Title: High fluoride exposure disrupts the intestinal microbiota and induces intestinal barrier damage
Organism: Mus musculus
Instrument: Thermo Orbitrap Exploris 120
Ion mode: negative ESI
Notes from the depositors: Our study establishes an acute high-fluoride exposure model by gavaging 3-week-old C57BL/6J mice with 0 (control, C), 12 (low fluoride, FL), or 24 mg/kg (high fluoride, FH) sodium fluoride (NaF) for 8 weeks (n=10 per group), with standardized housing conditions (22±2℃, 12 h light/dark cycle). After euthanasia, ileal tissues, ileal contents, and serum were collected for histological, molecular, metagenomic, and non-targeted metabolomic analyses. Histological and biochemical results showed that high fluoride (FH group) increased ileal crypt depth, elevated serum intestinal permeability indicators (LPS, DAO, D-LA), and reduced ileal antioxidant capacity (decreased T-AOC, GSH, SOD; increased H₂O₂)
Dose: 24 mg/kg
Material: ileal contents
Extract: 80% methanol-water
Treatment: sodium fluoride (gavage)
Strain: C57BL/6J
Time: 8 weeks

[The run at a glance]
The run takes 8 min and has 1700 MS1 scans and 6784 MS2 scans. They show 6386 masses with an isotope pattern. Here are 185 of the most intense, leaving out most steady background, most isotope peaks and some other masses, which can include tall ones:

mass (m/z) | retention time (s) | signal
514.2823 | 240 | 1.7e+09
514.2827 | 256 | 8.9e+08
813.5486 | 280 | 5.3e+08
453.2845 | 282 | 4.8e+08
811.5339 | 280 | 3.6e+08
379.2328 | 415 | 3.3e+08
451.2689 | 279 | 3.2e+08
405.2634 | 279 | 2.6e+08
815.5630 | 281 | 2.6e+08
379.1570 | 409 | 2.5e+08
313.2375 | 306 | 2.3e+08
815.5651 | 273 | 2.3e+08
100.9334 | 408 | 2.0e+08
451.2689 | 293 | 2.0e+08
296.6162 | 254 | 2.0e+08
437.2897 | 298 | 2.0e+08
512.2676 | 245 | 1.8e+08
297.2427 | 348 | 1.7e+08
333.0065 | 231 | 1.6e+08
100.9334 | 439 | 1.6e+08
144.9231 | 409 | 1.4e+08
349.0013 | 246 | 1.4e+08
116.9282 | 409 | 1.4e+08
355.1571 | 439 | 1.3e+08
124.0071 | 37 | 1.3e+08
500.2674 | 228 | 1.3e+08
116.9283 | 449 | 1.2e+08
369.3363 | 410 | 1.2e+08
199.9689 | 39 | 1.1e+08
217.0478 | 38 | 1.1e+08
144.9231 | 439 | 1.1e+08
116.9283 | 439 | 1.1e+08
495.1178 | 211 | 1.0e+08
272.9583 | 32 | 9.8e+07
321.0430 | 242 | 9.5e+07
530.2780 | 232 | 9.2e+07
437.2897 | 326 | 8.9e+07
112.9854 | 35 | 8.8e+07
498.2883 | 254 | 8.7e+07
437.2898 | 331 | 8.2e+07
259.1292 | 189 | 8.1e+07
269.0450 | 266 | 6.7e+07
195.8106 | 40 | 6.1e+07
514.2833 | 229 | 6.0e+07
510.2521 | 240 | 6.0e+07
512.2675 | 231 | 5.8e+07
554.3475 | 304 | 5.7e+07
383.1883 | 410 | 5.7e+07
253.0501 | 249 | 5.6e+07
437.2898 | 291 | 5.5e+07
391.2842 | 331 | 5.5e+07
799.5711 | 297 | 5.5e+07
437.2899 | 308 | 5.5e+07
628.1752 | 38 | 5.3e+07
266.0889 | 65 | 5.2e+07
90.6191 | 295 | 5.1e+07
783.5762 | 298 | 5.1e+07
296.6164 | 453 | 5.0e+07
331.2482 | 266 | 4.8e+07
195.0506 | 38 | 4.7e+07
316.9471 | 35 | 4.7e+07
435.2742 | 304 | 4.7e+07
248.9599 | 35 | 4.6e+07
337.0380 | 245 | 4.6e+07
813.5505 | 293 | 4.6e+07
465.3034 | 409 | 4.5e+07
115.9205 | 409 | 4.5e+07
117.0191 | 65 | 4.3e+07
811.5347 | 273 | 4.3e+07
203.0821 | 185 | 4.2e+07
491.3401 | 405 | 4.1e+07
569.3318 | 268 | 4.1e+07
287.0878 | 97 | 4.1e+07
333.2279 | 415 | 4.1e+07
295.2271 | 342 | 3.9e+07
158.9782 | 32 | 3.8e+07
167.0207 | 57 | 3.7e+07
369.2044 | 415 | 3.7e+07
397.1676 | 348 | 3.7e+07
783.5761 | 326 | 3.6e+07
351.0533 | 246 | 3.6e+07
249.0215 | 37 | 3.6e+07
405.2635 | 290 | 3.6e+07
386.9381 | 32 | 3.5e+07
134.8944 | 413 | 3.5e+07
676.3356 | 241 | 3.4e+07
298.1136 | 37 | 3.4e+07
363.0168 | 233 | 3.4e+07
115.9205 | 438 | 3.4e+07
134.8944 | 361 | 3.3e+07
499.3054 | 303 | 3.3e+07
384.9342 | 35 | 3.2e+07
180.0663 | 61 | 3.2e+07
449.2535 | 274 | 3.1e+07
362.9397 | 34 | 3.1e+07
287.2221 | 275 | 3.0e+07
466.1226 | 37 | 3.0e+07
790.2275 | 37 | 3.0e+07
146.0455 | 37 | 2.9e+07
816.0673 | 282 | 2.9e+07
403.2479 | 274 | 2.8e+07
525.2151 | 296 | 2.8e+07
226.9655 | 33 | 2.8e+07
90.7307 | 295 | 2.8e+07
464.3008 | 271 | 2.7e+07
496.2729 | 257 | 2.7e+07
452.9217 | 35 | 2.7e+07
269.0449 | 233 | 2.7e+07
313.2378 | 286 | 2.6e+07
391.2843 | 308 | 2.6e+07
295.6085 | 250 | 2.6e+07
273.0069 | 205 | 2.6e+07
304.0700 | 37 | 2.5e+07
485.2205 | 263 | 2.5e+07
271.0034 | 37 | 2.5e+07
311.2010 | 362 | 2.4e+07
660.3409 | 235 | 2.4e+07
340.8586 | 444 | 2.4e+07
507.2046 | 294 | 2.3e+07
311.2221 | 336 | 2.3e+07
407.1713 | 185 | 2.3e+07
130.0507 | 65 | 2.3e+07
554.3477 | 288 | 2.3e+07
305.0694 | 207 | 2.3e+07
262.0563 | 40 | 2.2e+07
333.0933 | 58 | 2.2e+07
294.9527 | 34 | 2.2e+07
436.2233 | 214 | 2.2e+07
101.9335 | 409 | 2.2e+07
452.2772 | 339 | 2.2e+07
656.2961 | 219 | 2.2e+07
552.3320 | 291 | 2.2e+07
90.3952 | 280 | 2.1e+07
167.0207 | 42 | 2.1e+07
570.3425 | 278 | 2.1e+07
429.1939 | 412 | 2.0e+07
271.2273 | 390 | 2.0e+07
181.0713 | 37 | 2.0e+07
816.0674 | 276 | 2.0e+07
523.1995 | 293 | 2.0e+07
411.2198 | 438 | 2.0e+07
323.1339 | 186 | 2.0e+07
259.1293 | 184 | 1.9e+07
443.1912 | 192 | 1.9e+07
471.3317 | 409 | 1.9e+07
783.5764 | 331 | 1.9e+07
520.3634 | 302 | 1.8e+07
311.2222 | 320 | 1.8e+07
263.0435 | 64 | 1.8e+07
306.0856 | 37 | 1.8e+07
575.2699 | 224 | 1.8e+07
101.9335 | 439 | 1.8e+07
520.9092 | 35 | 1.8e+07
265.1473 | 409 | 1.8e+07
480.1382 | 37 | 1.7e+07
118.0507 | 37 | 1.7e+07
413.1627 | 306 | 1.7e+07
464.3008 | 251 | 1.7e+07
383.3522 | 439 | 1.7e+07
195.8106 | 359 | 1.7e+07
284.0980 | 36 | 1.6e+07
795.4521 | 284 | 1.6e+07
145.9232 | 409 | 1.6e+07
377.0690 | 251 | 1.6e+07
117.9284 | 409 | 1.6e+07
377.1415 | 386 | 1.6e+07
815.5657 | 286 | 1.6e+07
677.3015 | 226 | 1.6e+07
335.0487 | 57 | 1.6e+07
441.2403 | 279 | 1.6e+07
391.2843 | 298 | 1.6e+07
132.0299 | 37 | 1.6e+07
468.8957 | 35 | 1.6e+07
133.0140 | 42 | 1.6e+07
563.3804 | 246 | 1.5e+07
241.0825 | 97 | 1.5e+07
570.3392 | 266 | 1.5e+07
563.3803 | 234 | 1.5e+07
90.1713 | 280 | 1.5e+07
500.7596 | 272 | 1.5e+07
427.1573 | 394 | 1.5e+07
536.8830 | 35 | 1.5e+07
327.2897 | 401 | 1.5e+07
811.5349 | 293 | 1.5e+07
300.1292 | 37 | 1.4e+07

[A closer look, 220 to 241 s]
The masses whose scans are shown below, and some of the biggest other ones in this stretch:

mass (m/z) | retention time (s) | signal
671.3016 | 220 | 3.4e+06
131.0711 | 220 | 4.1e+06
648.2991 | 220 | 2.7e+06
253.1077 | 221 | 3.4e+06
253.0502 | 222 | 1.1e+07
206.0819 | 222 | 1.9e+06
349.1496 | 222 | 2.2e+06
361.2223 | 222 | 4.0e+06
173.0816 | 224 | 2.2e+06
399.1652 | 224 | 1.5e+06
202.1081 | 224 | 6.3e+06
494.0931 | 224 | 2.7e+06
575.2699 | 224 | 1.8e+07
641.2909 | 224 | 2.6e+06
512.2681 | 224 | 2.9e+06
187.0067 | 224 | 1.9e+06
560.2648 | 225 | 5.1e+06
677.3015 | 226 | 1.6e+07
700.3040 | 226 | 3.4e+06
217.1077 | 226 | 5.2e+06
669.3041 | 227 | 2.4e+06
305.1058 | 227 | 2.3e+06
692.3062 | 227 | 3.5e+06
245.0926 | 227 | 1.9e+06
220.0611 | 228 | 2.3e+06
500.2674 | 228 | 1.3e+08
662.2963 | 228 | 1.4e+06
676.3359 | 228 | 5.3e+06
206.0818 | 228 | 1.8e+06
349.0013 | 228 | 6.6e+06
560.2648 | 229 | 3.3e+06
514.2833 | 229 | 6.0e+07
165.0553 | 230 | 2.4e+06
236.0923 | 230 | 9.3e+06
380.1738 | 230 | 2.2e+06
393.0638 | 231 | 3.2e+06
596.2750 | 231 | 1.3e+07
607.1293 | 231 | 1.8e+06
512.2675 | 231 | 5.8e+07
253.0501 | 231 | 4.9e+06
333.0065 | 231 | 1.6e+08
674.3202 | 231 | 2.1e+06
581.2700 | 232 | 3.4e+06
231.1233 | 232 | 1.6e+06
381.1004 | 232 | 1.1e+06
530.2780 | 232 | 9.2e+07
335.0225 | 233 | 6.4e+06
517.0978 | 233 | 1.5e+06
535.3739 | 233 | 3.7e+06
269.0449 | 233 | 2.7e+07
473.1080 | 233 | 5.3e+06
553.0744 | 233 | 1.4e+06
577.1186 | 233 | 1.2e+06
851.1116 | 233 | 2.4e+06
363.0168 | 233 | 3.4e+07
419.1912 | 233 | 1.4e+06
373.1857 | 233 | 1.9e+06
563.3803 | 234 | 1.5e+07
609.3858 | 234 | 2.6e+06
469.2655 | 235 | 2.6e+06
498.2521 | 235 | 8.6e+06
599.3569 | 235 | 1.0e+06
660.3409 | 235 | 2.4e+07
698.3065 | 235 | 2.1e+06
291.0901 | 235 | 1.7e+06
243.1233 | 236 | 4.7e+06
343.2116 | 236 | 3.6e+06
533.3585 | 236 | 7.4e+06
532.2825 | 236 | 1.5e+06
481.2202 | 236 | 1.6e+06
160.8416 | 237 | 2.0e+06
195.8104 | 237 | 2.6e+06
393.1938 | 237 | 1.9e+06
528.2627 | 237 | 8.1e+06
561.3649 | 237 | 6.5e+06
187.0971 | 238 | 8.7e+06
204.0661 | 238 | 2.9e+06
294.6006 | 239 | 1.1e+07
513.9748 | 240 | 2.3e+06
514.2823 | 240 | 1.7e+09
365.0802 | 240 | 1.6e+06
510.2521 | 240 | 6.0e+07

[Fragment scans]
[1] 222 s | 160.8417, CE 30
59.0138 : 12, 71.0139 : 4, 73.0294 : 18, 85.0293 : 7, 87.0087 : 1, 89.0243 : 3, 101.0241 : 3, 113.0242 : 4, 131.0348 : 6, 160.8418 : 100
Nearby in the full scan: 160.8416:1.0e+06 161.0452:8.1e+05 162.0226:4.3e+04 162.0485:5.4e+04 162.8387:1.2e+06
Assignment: No confident match or formula.

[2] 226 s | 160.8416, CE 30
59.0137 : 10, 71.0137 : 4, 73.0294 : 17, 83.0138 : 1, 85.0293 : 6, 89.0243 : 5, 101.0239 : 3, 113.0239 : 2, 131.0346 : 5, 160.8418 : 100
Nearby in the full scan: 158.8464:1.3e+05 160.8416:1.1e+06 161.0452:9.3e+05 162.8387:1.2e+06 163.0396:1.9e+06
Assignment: No annotation.

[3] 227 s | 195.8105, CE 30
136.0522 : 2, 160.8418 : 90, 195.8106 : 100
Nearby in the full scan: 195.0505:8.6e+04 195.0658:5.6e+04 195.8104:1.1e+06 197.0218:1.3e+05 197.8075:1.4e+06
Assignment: Likely inorganic or metal-containing ion. A better scan would help confirm this.

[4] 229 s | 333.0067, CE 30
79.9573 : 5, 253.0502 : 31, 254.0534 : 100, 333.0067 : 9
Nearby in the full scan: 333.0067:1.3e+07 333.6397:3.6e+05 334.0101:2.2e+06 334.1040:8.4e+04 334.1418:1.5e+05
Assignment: Tentative composition C15H9O7S-. A better scan would help confirm this. Some main peaks are unassigned, so the spectrum may be mixed.

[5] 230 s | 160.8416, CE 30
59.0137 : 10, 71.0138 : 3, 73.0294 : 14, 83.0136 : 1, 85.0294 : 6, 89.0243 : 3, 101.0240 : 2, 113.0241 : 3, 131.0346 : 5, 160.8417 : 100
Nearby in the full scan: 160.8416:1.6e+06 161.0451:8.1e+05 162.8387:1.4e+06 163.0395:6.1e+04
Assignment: Unknown.

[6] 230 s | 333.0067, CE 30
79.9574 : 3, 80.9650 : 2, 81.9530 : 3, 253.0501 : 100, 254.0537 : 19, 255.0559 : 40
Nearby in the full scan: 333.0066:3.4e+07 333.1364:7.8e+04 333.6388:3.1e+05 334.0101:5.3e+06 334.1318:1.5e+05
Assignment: Ion C15H9O7S-, likely [M-H]- of C15H10O7S; structure open.
Peaks:
  253.0501 C15H9O4-
Possible structures for C15H10O7S [M-H]- (probability):
  0.05 Daidzein 4'-sulfate, O=c1c(-c2ccc(OS(=O)(=O)O)cc2)coc2cc(O)ccc12
  0.05 (8-hydroxy-4-oxo-2-phenylchromen-7-yl) hydrogen sulfate, O=c1cc(-c2ccccc2)oc2c(O)c(OS(=O)(=O)O)ccc12
  0.03 O=c1cc(-c2ccc(OS(=O)(=O)O)c(O)c2)oc2ccccc12 (in silico)
  0.87 something else

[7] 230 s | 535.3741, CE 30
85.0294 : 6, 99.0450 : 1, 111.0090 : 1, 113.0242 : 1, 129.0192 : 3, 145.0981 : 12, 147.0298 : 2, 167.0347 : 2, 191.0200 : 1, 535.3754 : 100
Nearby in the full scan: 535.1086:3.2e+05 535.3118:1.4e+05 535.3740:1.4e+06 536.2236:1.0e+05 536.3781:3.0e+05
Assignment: Ion C30H51N2O6-, likely [M-H]- of C30H52N2O6; structure open. A better scan would help confirm this.
Peaks:
  85.0294 C4H5O2-
  99.0450 C5H7O2-
  111.0090 C5H3O3-
  113.0242 C5H5O3-
  129.0192 C5H5O4-
  145.0981 C6H13N2O2-
  147.0298 C5H7O5-
  167.0347 C8H7O4-
  535.3754 C30H51N2O6- (precursor)
Possible structures for C30H52N2O6 [M-H]- (probability):
  0.09 CC(CCC(=O)NCCCCC(N)C(=O)O)C1CCC2C3C(O)CC4CC(O)CCC4(C)C3CC(O)C12C (in silico)
  0.08 Lys-CA, CC(CCC(=O)NC(CCCCN)C(=O)O)C1CCC2C3C(O)CC4CC(O)CCC4(C)C3CC(O)C12C
  0.83 something else

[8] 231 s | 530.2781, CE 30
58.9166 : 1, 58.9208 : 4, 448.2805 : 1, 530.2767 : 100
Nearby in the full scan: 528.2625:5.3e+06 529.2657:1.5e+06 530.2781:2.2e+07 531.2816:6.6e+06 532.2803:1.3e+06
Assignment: Tentative composition C26H44NO8S-. A better scan would help confirm this.

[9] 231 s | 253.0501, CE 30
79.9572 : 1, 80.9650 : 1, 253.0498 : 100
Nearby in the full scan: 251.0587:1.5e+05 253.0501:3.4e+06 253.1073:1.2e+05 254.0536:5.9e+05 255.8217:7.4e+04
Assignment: Comes out with scan 6, whose fragments include this mass, so it may be a piece broken off in the ion source. Without that clue: Tentative composition C15H9O4-. Possibly formed in the source.

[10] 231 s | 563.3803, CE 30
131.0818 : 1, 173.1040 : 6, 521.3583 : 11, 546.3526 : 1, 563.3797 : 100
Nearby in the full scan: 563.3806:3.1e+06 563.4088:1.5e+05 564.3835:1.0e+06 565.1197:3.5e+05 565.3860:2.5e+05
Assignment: [M-H]- of C30H52N4O6; probably Arg-CA, CC(CCC(=O)NC(CCCNC(=N)N)C(=O)O)C1CCC2C3C(O)CC4CC(O)CCC4(C)C3CC(O)C12C or a near isomer. Class: Steroids and steroid derivatives.
Peaks:
  131.0818 C5H11N2O2-
  173.1040 C6H13N4O2-
  521.3583 C29H49N2O6-
  546.3526 C30H48N3O6-
  563.3797 C30H51N4O6- (precursor)

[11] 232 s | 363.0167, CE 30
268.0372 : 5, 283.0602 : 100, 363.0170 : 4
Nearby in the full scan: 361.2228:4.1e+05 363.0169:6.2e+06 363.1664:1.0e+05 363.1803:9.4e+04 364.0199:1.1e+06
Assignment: Ion C16H11O8S-, likely [M-H]- of C16H12O8S; structure open.
Peaks:
  283.0602 C16H11O5-
  363.0170 C16H11O8S- (precursor)

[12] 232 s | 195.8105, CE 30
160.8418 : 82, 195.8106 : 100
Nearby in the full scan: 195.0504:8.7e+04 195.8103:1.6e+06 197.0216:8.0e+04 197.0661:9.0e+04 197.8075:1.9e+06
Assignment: Likely inorganic or metal-containing ion.

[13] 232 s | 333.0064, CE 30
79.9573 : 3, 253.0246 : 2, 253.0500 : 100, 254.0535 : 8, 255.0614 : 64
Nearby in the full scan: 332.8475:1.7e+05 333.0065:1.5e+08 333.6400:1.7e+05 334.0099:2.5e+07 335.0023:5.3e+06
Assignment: Ion C15H9O7S-, likely [M-H]- of C15H10O7S; structure open.
Peaks:
  253.0500 C15H9O4-
Possible structures for C15H10O7S [M-H]- (probability):
  0.05 Daidzein 4'-sulfate, O=c1c(-c2ccc(OS(=O)(=O)O)cc2)coc2cc(O)ccc12
  0.05 (8-hydroxy-4-oxo-2-phenylchromen-7-yl) hydrogen sulfate, O=c1cc(-c2ccccc2)oc2c(O)c(OS(=O)(=O)O)ccc12
  0.03 O=c1cc(-c2ccc(OS(=O)(=O)O)c(O)c2)oc2ccccc12 (in silico)
  0.87 something else

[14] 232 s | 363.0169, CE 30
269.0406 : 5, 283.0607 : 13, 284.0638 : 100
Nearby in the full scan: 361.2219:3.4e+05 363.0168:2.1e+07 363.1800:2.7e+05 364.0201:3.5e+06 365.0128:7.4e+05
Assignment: The ion is C16H11O8S-. A better scan would help confirm this. Some main peaks are unassigned, so the spectrum may be mixed.

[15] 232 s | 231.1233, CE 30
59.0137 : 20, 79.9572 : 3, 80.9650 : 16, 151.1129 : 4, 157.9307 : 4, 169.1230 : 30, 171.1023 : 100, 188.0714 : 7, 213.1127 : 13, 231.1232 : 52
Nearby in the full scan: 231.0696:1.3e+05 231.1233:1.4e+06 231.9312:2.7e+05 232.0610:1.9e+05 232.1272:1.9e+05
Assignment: The ion is C11H19O5-. Class: Hydroxy acids and derivatives.
Peaks:
  59.0137 C2H3O2-
  151.1129 C10H15O-
  169.1230 C10H17O2-
  171.1023 C9H15O3-
  213.1127 C11H17O4-
  231.1232 C11H19O5- (precursor)

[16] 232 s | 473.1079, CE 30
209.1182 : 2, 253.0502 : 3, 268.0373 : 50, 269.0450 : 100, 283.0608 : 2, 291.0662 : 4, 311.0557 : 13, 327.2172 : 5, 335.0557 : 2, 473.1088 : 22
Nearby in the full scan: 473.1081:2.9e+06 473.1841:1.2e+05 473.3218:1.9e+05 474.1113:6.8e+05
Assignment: Ion C23H21O11-, likely [M-H]- of C23H22O11; structure open.
Peaks:
  268.0373 C15H8O5-•
  269.0450 C15H9O5-
  291.0662 C18H11O4-
  311.0557 C17H11O6-
  473.1088 C23H21O11- (precursor)

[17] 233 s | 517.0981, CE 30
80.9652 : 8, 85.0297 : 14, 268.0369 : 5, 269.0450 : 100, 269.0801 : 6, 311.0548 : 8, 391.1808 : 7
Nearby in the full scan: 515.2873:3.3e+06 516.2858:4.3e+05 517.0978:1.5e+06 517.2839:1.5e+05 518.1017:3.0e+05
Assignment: [M-H]- of C24H22O13; probably O=C(O)CC(=O)OCC1OC(Oc2cc(O)c3c(=O)cc(-c4ccc(O)cc4)oc3c2)C(O)C(O)C1O or a near isomer.
Peaks:
  85.0297 C4H5O2-
  269.0450 C15H9O5-
  311.0548 C17H11O6-

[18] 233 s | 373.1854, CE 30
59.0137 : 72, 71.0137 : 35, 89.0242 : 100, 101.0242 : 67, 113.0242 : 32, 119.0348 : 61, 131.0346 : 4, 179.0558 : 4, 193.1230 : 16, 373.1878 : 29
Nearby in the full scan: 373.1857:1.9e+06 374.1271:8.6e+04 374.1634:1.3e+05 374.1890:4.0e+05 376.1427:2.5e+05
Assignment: [M-H]- of 2-[2-[(Z)-pent-2-enyl]-3-[3,4,5-trihydroxy-6-(hydroxymethyl)oxan-2-yl]oxycyclopentyl]acetic acid (C18H30O8); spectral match. CCC=CCC1C(CC(=O)O)CCC1OC1OC(CO)C(O)C(O)C1O A positional isomer or stereoisomer could give the same spectrum. Belongs to Lipids and lipid-like molecules / Fatty Acyls.
Peaks:
  59.0137 C2H3O2-
  71.0137 C3H3O2-
  89.0242 C3H5O3-
  101.0242 C4H5O3-
  113.0242 C5H5O3-
  119.0348 C4H7O4-
  193.1230 C12H17O2-
  373.1878 C18H29O8- (precursor)

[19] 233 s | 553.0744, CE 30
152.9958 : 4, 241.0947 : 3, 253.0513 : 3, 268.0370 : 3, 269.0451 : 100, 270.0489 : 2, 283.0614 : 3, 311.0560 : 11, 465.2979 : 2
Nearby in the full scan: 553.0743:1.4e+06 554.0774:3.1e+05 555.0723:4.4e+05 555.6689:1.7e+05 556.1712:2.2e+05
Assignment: Comes out with scan 17, and the two masses fit one molecule, C24H22O13, as [M-H]- there and [M+Cl]- here. Without that clue: [M+Cl]- of C24H22O13; a weak lead is Malonylgenistin, O=C(O)CC(=O)OCC1OC(Oc2cc(O)c3c(=O)c(-c4ccc(O)cc4)coc3c2)C(O)C(O)C1O or something close to it. Class: Isoflavonoids.
Peaks:
  152.9958 C4H6ClO4-
  269.0451 C15H9O5-
  311.0560 C17H11O6-
Possible structures for C24H22O13 [M+Cl]- (probability):
  0.24 Malonylgenistin, O=C(O)CC(=O)OCC1OC(Oc2cc(O)c3c(=O)c(-c4ccc(O)cc4)coc3c2)C(O)C(O)C1O
  0.03 O=C(O)CC(=O)OCC1OC(Oc2ccc(-c3coc4cc(O)cc(O)c4c3=O)cc2)C(O)C(O)C1O
  0.73 something else

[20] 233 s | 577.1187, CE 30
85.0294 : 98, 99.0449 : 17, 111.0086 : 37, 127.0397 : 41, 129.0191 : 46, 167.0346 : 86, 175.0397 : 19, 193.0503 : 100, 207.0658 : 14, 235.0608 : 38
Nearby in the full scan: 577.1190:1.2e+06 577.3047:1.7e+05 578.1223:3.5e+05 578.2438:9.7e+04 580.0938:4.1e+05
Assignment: Ion C26H25O15-, likely [M-H]- of C26H26O15; structure open.
Peaks:
  85.0294 C4H5O2-
  99.0449 C5H7O2-
  111.0086 C5H3O3-
  127.0397 C6H7O3-
  129.0191 C5H5O4-
  167.0346 C8H7O4-
  175.0397 C10H7O3-
  193.0503 C10H9O4-
  207.0658 C11H11O4-
  235.0608 C12H11O5-

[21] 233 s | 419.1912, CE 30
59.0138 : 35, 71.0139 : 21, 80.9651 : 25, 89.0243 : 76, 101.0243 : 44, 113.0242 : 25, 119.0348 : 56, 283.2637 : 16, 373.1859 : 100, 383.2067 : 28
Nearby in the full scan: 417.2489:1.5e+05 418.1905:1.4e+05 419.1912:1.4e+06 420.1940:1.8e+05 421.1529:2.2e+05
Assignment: Appears at about the same time as scan 18, and together they fit one molecule, C18H30O8, as [M-H]- there and [M+HCOO]- here. The ion is then C19H31O10-.
Peaks:
  59.0138 C2H3O2-
  71.0139 C3H3O2-
  89.0243 C3H5O3-
  101.0243 C4H5O3-
  113.0242 C5H5O3-
  119.0348 C4H7O4-
  373.1859 C18H29O8-

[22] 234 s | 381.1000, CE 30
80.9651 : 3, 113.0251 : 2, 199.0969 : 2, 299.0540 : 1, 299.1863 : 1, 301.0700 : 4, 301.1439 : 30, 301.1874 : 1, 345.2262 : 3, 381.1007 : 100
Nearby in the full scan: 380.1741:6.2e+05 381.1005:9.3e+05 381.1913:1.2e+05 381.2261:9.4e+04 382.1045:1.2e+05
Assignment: Ion C18H21O7S-, likely [M-H]- of C18H22O7S; structure open.
Peaks:
  80.9651 HO3S-
  113.0251 C5H5O3-
  199.0969 C10H15O4-
  301.1439 C18H21O4-
  381.1007 C18H21O7S- (precursor)

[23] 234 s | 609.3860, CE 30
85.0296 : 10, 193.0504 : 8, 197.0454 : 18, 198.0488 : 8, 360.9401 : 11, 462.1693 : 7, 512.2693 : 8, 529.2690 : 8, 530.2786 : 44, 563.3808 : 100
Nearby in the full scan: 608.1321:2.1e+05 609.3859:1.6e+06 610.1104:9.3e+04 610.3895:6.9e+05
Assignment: Appears at about the same time as scan 10, and together they fit one molecule, C30H52N4O6, as [M-H]- there and [M+HCOO]- here. That would make the ion C31H53N4O8-.
Peaks:
  85.0296 C4H5O2-
  193.0504 C10H9O4-
  197.0454 C9H9O5-
  563.3808 C30H51N4O6-

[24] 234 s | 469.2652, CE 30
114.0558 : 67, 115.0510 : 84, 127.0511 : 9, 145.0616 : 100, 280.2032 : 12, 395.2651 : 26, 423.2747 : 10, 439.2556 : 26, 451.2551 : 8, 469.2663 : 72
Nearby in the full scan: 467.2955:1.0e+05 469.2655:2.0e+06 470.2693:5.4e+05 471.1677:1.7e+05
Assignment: Ion C22H37N4O7-, likely [M-H]- of C22H38N4O7; structure open.
Peaks:
  114.0558 C5H8NO2-
  115.0510 C4H7N2O2-
  127.0511 C5H7N2O2-
  145.0616 C5H9N2O3-
  280.2032 C15H26N3O2-
  395.2651 C20H35N4O4-
  439.2556 C21H35N4O6-
  451.2551 C22H35N4O6-
  469.2663 C22H37N4O7- (precursor)

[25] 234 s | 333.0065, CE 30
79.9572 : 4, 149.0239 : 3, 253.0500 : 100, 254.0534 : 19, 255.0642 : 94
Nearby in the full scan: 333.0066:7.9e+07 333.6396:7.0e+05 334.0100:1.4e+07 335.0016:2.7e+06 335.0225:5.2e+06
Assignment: Ion C15H9O7S-, likely [M-H]- of C15H10O7S; structure open. Some main peaks are unassigned, so the spectrum may be mixed.

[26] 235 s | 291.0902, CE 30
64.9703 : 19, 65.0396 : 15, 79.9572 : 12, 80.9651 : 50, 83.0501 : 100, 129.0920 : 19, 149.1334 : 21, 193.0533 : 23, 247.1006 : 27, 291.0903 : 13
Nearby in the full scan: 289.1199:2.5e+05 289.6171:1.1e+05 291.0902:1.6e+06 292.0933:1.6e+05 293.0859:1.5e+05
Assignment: Ion C12H19O6S-, likely [M-H]- of C12H20O6S; structure open.
Peaks:
  64.9703 HO2S-
  65.0396 C5H5-
  80.9651 HO3S-
  83.0501 C5H7O-
  129.0920 C7H13O2-
  149.1334 C11H17-
  193.0533 C7H13O4S-
  247.1006 C11H19O4S-
  291.0903 C12H19O6S- (precursor)

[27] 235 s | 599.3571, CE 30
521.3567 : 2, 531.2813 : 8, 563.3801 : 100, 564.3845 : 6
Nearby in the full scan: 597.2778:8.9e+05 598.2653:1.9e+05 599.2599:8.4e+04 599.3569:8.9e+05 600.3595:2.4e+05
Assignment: Appears at about the same time as scan 10, and the two masses fit one molecule, C30H52N4O6, as [M-H]- there and [M+Cl]- here. The ion is then C30H52ClN4O6-.
Peaks:
  563.3801 C30H51N4O6-

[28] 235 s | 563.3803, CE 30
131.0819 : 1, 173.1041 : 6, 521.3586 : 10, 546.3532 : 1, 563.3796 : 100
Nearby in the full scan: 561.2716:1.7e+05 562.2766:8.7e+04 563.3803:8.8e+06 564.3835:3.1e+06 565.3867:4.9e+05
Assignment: [M-H]- of C30H52N4O6; probably Arg-CA, CC(CCC(=O)NC(CCCNC(=N)N)C(=O)O)C1CCC2C3C(O)CC4CC(O)CCC4(C)C3CC(O)C12C or a near isomer. Class: Steroids and steroid derivatives.
Peaks:
  131.0819 C5H11N2O2-
  173.1041 C6H13N4O2-
  521.3586 C29H49N2O6-
  546.3532 C30H48N3O6-
  563.3796 C30H51N4O6- (precursor)

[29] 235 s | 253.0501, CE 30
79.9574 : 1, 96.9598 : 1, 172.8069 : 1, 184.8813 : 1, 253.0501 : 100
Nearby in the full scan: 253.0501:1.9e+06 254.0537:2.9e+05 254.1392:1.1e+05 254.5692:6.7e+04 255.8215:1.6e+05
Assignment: Appears at about the same time as scan 6, whose fragments include this mass, so it may be a piece broken off in the ion source. Without that clue: Tentative composition C15H9O4-. Possibly formed in the source.

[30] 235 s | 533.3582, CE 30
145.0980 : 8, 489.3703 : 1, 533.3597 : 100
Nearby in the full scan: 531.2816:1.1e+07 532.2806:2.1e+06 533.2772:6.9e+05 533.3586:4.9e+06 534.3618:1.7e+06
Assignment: Ion C30H49N2O6-, likely [M-H]- of C30H50N2O6; structure open. Class: Steroids and steroid derivatives.
Peaks:
  145.0980 C6H13N2O2-
  533.3597 C30H49N2O6- (precursor)
Possible structures for C30H50N2O6 [M-H]- (probability):
  0.09 CC(CCC(=O)NC(CCCCN)C(=O)O)C1CCC2C3C(O)CC4CC(O)CCC4(C)C3CC(=O)C12C (in silico)
  0.06 CC(CCC(=O)NC(CCCCN)C(=O)O)C1CCC2C3C(=O)C(O)C4CC(O)CCC4(C)C3CCC12C (in silico)
  0.85 something else

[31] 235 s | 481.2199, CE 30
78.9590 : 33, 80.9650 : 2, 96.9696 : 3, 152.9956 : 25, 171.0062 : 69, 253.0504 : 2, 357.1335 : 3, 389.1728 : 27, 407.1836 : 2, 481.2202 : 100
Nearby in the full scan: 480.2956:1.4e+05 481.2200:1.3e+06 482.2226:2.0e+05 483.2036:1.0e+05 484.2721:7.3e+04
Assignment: Ion C21H38O10P-, likely [M-H]- of C21H39O10P; structure open. Class: Glycerophospholipids.
Peaks:
  78.9590 O3P-
  152.9956 C3H6O5P-
  171.0062 C3H8O6P-
  389.1728 C18H30O7P-
  481.2202 C21H38O10P- (precursor)

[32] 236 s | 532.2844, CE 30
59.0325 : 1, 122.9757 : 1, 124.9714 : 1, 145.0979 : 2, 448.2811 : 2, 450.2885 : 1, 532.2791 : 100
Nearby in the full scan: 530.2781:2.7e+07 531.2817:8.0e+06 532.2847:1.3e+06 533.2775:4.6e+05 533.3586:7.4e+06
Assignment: Tentative composition C26H44NO8S-. The selected precursor is its M+2 isotope peak.

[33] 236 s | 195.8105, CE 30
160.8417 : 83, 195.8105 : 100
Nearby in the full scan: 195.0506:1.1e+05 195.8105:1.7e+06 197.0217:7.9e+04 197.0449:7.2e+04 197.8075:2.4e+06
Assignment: Likely inorganic or metal-containing ion.

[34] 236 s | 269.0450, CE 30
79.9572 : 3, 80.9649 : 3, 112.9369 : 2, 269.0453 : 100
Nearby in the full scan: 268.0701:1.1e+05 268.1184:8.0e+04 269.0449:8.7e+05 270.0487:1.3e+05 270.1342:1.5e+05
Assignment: The ion is C15H9O5-. Possibly formed in the source.

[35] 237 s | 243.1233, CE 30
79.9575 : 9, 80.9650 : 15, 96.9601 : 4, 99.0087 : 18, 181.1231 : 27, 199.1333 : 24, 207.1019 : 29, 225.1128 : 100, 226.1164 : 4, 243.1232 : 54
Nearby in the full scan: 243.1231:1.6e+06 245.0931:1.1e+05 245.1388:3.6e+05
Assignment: Putatively 4-Oxododecanedioic acid (C12H20O5, [M-H]-): O=C(O)CCCCCCCC(=O)CCC(=O)O. (Keto acids and derivatives).
Peaks:
  99.0087 C4H3O3-
  181.1231 C11H17O2-
  199.1333 C11H19O3-
  207.1019 C12H15O3-
  225.1128 C12H17O4-
  243.1232 C12H19O5- (precursor)

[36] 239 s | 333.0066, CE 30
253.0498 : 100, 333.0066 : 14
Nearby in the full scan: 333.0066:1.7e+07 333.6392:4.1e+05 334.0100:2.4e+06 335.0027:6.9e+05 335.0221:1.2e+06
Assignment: Ion C15H9O7S-, likely [M-H]- of C15H10O7S; structure open.
Peaks:
  253.0498 C15H9O4-
  333.0066 C15H9O7S- (precursor)
Possible structures for C15H10O7S [M-H]- (probability):
  0.10 Daidzein 4'-sulfate, O=c1c(-c2ccc(OS(=O)(=O)O)cc2)coc2cc(O)ccc12
  0.03 [3-(4-hydroxyphenyl)-4-oxochromen-7-yl] hydrogen sulfate, O=c1c(-c2ccc(O)cc2)coc2cc(OS(=O)(=O)O)ccc12
  0.87 something else

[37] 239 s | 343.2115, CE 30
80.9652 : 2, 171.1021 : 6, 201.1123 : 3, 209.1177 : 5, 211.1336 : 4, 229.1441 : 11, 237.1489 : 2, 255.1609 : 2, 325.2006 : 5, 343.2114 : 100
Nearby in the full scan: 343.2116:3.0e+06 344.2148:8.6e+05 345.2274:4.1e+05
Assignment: The ion is C18H31O6-. Class: Fatty Acyls.
Peaks:
  171.1021 C9H15O3-
  201.1123 C10H17O4-
  209.1177 C12H17O3-
  211.1336 C12H19O3-
  229.1441 C12H21O4-
  237.1489 C14H21O3-
  325.2006 C18H29O5-
  343.2114 C18H31O6- (precursor)

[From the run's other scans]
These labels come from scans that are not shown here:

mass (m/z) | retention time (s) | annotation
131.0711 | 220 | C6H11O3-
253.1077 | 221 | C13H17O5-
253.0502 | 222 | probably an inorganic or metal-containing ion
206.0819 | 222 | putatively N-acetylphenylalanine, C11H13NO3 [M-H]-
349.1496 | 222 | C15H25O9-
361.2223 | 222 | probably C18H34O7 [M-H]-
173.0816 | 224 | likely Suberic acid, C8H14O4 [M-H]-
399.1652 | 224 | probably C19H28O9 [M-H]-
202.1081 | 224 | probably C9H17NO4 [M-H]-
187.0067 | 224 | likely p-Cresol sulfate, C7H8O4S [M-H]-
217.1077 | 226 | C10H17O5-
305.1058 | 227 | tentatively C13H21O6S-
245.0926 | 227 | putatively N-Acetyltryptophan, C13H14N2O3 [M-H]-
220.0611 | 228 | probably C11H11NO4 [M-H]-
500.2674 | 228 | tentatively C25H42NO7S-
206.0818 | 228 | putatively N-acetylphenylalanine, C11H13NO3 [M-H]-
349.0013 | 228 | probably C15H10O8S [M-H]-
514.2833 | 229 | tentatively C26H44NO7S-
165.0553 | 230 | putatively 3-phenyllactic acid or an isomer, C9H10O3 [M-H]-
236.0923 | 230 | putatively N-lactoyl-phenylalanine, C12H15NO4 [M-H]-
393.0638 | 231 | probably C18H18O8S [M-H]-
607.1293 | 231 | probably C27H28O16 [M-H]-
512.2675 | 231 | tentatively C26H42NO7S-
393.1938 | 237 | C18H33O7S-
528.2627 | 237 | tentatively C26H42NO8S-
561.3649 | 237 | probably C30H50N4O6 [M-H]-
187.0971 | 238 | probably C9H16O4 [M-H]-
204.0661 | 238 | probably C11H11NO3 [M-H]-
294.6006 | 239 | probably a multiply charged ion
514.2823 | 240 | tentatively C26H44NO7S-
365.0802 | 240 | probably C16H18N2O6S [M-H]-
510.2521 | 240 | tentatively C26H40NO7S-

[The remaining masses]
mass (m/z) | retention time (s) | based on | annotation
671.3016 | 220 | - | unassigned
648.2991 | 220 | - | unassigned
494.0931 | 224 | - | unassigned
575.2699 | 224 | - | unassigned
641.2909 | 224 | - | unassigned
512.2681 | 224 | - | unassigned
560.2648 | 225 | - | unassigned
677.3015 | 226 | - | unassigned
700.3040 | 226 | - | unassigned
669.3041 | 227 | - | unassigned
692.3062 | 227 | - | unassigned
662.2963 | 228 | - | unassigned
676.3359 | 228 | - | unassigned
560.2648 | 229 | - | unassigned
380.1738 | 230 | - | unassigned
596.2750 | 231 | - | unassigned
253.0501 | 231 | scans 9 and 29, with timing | C15H9O4-, probably an in-source fragment of the molecule that gives 333.0065 (C15H10O7S)
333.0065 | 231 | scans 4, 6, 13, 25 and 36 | probably C15H10O7S [M-H]-
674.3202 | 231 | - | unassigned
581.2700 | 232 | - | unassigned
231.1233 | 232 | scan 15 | C11H19O5-
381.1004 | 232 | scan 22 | probably C18H22O7S [M-H]-
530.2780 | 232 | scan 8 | tentatively C26H44NO8S-
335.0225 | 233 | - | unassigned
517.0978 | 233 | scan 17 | likely O=C(O)CC(=O)OCC1OC(Oc2cc(O)c3c(=O)cc(-c4ccc(O)cc4)oc3c2)C(O)C(O)C1O or an isomer, C24H22O13 [M-H]-
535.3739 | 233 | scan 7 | probably C30H52N2O6 [M-H]-
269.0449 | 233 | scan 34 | probably C15H9O5-
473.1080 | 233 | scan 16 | probably C23H22O11 [M-H]-
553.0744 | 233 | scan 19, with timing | tentatively Malonylgenistin or an isomer, C24H22O13 [M+Cl]-, though it may just be [M+Cl]- of the molecule that gives 517.0978 (C24H22O13)
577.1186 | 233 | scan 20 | probably C26H26O15 [M-H]-
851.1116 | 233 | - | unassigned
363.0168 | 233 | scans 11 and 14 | probably C16H12O8S [M-H]-
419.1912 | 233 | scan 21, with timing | probably [M+HCOO]- of the molecule that gives 373.1857 (C18H30O8)
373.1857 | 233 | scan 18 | putatively 2-[2-[(Z)-pent-2-enyl]-3-[3,4,5-trihydroxy-6-(hydroxymethyl)oxan-2-yl]oxycyclopentyl]acetic acid or an isomer, C18H30O8 [M-H]-
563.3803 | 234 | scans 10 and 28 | likely Arg-CA or an isomer, C30H52N4O6 [M-H]-
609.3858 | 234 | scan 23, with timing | probably [M+HCOO]- of the molecule that gives 563.3803 (likely Arg-CA or an isomer)
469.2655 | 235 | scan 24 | probably C22H38N4O7 [M-H]-
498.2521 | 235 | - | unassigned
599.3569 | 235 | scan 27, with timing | probably [M+Cl]- of the molecule that gives 563.3803 (likely Arg-CA or an isomer)
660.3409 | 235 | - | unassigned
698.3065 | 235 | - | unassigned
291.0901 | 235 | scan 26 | probably C12H20O6S [M-H]-
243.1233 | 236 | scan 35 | putatively 4-Oxododecanedioic acid, C12H20O5 [M-H]-
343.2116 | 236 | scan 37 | C18H31O6-
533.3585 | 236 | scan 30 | probably C30H50N2O6 [M-H]-
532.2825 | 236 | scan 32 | perhaps an isotope peak of C26H44NO8S-
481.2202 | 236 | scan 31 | probably C21H39O10P [M-H]-
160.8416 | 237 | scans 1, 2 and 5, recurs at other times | unassigned (perhaps background, or a peak's tail)
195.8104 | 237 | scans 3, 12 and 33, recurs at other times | probably an inorganic or metal-containing ion (perhaps background, or a peak's tail)
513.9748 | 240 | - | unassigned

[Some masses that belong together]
- At 231 s, 2 masses probably come from one molecule, C15H10O7S: 333.0065 [M-H]- and 253.0501 fragment.
- At 233 s, 2 masses probably come from one molecule, putatively 2-[2-[(Z)-pent-2-enyl]-3-[3,4,5-trihydroxy-6-(hydroxymethyl)oxan-2-yl]oxycyclopentyl]acetic acid or an isomer (C18H30O8): 373.1857 [M-H]- and 419.1912 [M+HCOO]-.
- At 234 s, 3 masses probably come from one molecule, likely Arg-CA or an isomer (C30H52N4O6): 563.3803 [M-H]-, 609.3858 [M+HCOO]- and 599.3569 [M+Cl]-.